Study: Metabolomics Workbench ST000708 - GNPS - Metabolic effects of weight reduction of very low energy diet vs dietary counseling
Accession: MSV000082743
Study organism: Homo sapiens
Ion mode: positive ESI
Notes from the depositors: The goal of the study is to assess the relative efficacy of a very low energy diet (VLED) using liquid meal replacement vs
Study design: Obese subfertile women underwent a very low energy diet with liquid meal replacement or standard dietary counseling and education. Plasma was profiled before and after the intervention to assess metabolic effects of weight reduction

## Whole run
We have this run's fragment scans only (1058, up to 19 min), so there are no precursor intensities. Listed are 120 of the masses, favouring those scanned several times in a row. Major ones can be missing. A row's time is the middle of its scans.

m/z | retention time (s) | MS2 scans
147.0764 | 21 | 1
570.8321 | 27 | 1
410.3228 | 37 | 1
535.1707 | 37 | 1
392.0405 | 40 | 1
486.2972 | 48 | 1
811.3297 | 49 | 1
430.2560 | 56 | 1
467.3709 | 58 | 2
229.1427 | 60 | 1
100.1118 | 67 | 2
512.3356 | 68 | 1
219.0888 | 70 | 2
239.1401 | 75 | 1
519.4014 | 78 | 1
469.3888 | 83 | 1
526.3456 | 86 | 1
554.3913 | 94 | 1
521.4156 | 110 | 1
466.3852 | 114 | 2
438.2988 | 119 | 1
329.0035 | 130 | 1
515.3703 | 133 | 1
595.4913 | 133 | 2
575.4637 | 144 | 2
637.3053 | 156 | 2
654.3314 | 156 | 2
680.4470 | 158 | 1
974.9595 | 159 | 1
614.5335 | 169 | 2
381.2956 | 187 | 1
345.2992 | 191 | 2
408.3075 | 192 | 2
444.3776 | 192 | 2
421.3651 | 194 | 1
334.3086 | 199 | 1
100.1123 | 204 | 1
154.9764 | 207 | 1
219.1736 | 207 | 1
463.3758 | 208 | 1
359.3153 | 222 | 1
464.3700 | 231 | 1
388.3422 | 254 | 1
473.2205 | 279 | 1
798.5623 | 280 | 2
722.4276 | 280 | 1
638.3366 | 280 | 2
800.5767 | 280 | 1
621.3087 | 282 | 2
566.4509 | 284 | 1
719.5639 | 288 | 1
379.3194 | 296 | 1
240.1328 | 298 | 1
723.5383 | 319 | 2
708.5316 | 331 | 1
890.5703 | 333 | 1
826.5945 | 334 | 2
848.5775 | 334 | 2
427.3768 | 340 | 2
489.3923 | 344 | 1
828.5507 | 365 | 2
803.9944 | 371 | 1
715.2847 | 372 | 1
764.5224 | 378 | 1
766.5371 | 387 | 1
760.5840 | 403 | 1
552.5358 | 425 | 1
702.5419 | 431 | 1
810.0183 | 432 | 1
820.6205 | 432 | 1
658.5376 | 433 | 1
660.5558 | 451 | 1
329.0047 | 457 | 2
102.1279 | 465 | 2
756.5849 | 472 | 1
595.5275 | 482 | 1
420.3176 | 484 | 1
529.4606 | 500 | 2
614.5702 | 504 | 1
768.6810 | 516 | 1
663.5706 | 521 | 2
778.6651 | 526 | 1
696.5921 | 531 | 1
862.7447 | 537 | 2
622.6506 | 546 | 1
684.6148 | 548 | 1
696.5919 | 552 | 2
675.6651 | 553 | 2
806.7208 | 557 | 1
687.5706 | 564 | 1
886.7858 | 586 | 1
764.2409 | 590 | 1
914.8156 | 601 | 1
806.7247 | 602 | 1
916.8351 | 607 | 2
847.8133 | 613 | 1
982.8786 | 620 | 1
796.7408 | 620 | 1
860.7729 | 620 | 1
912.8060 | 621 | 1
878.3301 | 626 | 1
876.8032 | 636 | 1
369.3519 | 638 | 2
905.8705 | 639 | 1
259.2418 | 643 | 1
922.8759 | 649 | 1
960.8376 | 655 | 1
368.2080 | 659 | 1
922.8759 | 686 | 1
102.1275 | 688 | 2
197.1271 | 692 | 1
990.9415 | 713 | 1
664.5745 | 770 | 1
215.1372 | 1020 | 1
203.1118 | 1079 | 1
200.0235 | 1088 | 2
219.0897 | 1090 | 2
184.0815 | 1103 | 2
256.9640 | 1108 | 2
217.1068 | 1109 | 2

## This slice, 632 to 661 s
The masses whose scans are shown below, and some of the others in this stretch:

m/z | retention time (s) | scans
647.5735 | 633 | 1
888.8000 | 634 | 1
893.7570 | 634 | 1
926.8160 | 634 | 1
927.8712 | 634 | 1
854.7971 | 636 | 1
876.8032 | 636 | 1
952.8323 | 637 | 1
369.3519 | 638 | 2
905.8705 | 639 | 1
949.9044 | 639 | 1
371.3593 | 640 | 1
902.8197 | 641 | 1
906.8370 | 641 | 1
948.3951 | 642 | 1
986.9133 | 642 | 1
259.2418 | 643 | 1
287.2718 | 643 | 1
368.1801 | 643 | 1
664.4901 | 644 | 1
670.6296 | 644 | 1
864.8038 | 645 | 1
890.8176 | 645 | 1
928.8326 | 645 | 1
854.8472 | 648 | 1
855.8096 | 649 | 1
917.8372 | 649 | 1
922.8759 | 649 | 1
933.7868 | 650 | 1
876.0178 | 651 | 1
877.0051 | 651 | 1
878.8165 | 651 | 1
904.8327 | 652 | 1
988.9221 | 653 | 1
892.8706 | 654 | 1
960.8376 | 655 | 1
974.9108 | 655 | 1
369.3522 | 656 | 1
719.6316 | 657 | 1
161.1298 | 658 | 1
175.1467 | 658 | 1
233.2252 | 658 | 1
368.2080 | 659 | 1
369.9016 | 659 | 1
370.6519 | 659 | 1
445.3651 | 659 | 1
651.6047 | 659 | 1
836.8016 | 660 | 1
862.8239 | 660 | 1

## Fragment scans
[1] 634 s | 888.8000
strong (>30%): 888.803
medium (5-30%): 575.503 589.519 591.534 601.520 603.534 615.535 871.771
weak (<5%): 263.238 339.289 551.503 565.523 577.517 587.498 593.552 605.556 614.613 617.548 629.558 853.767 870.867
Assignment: Lipid: TG 53:3 (C56H102O6, [M+NH4]+).
Peak assignments:
  888.803: C56H106NO6+ precursor
  871.771: C56H103O6+ loss of NH3
  615.535: C40H71O4+
  603.534: C39H71O4+
  601.520: C39H69O4+
  591.534: C38H71O4+
  589.519: C38H69O4+
  587.498: C38H67O4+
  577.517: C37H69O4+
  575.503: C37H67O4+
  565.523: C36H69O4+
  551.503: C35H67O4+

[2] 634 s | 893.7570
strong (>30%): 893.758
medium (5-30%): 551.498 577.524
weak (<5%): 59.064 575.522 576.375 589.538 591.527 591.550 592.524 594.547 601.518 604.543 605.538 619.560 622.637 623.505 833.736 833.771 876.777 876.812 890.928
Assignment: Comes out with scan 1, and the two masses fit one molecule, C56H102O6, as [M+NH4]+ there and [M+Na]+ here. So this ion is probably C56H102NaO6+.

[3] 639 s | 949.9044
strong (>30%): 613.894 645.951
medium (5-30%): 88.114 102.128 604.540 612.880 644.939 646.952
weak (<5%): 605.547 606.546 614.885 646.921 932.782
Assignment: Best ion formula, uncertain: C60H118NO6+. The selected precursor is its M+1 isotope peak.

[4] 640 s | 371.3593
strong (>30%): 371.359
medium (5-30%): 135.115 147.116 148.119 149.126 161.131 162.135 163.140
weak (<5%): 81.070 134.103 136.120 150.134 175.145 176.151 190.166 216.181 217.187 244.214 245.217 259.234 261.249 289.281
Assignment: Low-mass fragments fit 81.070 C6H9+.

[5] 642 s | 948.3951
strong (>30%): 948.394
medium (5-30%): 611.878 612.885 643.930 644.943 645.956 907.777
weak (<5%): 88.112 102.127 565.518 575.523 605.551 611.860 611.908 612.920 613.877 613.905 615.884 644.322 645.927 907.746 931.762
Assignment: Low-mass fragments fit 102.127 C6H16N+, 88.112 C5H14N+.

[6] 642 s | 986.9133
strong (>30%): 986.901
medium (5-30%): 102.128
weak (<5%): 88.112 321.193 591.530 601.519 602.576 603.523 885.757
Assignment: Best ion formula, uncertain: C63H120NO6+. (p = 0.80).
Peak assignments:
  986.901: C63H120NO6+ precursor
  601.519: C39H69O4+
  591.530: C38H71O4+

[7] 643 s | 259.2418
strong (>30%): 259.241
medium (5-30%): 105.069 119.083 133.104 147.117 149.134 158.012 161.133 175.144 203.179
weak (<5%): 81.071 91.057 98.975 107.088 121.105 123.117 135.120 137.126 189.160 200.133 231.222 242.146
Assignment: Ion formula C19H31+; adduct and structure open. A better scan would help confirm this.

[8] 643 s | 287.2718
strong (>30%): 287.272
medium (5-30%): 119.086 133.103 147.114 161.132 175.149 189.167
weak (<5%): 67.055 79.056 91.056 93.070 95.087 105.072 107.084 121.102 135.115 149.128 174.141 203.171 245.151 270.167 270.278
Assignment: Best ion formula, uncertain: C21H35+.

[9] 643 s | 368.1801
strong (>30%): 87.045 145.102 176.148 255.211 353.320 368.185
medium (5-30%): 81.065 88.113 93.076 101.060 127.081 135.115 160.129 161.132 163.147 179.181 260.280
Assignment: Low-mass fragments fit 161.132 C12H17+, 145.102 C11H13+, 101.060 C5H9O2+, 88.113 C5H14N+, 87.045 C4H7O2+.

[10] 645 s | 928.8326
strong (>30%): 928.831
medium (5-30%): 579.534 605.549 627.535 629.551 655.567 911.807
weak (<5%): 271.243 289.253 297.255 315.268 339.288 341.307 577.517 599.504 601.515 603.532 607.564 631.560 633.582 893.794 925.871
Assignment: Level 3: TG 56:4 | C59H106O6 | [M+NH4]+.
Peak assignments:
  928.831: C59H110NO6+ precursor
  911.807: C59H107O6+ loss of NH3
  893.794: C59H105O5+ loss of H2O + NH3
  655.567: C43H75O4+
  633.582: C41H77O4+
  631.560: C41H75O4+
  629.551: C41H73O4+
  627.535: C41H71O4+
  607.564: C39H75O4+
  605.549: C39H73O4+
  603.532: C39H71O4+
  601.515: C39H69O4+
  599.504: C39H67O4+
  579.534: C37H71O4+
  577.517: C37H69O4+
  339.288: C21H39O3+
  315.268: C22H35O+
  289.253: C20H33O+

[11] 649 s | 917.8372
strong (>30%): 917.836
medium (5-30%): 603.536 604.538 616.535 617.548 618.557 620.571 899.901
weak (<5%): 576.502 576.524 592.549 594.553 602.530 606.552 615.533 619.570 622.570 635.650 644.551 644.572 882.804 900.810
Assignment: Best ion formula, uncertain: C58H110NO6+.

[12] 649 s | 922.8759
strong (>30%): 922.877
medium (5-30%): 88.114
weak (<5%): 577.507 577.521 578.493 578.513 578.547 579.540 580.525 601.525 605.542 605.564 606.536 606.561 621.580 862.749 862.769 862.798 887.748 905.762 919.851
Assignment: Best ion formula, uncertain: C58H116NO6+.

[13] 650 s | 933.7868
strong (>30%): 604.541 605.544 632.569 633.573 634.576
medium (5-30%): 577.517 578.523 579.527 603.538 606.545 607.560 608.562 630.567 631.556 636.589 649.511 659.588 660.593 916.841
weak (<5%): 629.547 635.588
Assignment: Comes out with scan 10, and together they fit one molecule, C59H106O6, as [M+NH4]+ there and [M+Na]+ here. So this ion is probably C59H106NaO6+.
Peak assignments:
  649.511: C41H70NaO4+
  633.573: C39H78NaO4+
  605.544: C37H74NaO4+
  603.538: C39H71O4+
  579.527: C35H72NaO4+

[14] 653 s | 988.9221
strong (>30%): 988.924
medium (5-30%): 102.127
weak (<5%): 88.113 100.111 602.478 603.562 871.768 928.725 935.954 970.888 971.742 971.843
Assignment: Ion formula C63H122NO6+; adduct and structure open. (p = 0.98) Likely class: Glycerolipids. A better scan would help confirm this.

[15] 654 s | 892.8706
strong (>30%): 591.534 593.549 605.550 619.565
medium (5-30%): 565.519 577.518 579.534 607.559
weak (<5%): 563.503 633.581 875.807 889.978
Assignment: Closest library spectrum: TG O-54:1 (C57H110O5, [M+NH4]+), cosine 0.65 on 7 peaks; too weak to name it.

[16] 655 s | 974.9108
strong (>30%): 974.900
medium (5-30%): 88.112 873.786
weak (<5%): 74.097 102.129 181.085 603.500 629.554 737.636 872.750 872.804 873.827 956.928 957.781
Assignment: Best ion formula, uncertain: C62H120NO6+. A better scan would help confirm this. (p = 0.83).
Peak assignments:
  974.900: C62H120NO6+ precursor
  873.827: C57H109O5+
  873.786: C56H105O6+
  872.804: C56H106NO5+
  181.085: C10H13O3+

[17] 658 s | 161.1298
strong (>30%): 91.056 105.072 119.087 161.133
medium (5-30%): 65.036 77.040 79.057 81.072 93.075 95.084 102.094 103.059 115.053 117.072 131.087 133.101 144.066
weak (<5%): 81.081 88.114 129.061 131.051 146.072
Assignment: No confident match or formula.

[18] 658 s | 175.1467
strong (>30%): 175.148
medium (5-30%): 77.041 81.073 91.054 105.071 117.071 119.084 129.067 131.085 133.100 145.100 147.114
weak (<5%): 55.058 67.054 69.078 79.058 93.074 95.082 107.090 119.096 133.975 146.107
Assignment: Best ion formula, uncertain: C13H19+. A better scan would help confirm this. (p = 0.89).
Peak assignments:
  175.148: C13H19+ precursor
  145.100: C11H13+ loss of C2H6
  133.100: C10H13+ loss of C3H6
  131.085: C10H11+ loss of C3H8
  119.084: C9H11+ loss of C4H8
  105.071: C8H9+ loss of C5H10
  91.054: C7H7+ loss of C6H12
  67.054: C5H7+

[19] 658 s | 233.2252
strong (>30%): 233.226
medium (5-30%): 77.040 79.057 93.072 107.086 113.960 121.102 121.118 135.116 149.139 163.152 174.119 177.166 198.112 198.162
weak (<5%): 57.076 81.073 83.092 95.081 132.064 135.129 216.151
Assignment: Ion formula C17H29+; adduct and structure open. A better scan would help confirm this.

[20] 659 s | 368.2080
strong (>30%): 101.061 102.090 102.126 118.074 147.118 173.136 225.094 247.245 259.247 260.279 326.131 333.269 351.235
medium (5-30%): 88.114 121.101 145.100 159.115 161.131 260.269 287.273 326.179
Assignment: Low-mass fragments fit 147.118 C11H15+, 121.101 C9H13+, 101.061 C5H9O2+.

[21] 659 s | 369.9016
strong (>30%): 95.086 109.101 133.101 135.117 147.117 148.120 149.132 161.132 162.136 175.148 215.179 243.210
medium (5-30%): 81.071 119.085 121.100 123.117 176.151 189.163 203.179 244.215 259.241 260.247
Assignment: Low-mass fragments fit 161.132 C12H17+, 149.132 C11H17+, 147.117 C11H15+, 135.117 C10H15+, 133.101 C10H13+, 123.117 C9H15+, 119.085 C9H11+, 109.101 C8H13+, 95.086 C7H11+.

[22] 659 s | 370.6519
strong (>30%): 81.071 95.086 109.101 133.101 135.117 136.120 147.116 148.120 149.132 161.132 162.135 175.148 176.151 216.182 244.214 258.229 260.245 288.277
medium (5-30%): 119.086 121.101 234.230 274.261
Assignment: Low-mass fragments fit 161.132 C12H17+, 149.132 C11H17+, 147.116 C11H15+, 135.117 C10H15+, 133.101 C10H13+, 121.101 C9H13+, 119.086 C9H11+, 109.101 C8H13+, 95.086 C7H11+.

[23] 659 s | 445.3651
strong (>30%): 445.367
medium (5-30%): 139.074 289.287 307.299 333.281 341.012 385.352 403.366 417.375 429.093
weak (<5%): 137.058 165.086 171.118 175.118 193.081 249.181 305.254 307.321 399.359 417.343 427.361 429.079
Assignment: Ion formula C29H49O3+; adduct and structure open. A better scan would help confirm this.

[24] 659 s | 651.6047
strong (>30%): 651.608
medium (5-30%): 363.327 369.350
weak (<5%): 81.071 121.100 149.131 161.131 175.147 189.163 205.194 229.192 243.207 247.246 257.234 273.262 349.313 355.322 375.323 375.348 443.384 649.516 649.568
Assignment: A weak lead: CE 18:1, C45H78O2, [M+H]+. (p = 0.59).
Peak assignments:
  651.608: C45H79O2+ precursor
  375.323: C25H43O2+
  369.350: C27H45+
  363.327: C24H43O2+
  205.194: C15H25+
  175.147: C13H19+
  161.131: C12H17+
  149.131: C11H17+
  121.100: C9H13+

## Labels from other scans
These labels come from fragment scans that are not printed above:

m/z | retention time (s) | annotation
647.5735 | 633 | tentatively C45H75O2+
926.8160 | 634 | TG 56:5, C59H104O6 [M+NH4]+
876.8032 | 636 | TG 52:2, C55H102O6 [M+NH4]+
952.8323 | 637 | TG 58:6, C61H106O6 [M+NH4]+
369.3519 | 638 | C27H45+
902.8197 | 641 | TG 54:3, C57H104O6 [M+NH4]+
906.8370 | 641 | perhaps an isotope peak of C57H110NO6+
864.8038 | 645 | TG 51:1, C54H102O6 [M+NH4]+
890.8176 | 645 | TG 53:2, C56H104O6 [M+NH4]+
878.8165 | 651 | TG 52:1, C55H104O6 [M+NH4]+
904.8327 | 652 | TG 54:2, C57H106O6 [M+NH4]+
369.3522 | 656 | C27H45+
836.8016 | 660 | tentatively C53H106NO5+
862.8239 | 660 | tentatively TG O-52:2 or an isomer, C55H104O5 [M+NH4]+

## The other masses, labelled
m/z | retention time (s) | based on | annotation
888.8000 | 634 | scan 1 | TG 53:3, C56H102O6 [M+NH4]+
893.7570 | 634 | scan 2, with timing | probably [M+Na]+ of the molecule that gives 888.8000 (TG 53:3)
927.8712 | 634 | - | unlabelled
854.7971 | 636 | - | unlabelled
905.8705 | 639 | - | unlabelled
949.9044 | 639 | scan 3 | perhaps an isotope peak of C60H118NO6+
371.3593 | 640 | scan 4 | unlabelled
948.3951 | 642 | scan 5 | unlabelled
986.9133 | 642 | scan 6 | tentatively C63H120NO6+
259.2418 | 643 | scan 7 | probably C19H31+
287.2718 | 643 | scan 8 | tentatively C21H35+
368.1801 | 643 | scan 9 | unlabelled
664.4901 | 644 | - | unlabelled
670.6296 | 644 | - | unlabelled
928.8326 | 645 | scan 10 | TG 56:4, C59H106O6 [M+NH4]+
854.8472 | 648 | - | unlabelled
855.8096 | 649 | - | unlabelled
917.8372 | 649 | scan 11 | perhaps an isotope peak of C58H110NO6+
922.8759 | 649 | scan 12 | tentatively C58H116NO6+
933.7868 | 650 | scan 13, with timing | probably [M+Na]+ of the molecule that gives 928.8326 (TG 56:4)
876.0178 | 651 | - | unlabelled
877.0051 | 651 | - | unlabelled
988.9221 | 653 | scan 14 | probably C63H122NO6+
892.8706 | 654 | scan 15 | unlabelled
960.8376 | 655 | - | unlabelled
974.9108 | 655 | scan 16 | tentatively C62H120NO6+
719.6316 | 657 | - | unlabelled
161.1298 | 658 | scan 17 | unlabelled
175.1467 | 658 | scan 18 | tentatively C13H19+
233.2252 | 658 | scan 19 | probably C17H29+
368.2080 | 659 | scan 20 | unlabelled
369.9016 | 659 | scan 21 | unlabelled
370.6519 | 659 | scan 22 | unlabelled
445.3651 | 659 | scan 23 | probably C29H49O3+
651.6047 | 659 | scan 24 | tentatively CE 18:1, C45H78O2 [M+H]+

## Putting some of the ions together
- At 634 s, 2 masses probably come from one molecule, TG 53:3 (C56H102O6): 888.8000 [M+NH4]+ and 893.7570 [M+Na]+.
- At 645 s, 2 masses probably come from one molecule, TG 56:4 (C59H106O6): 928.8326 [M+NH4]+ and 933.7868 [M+Na]+.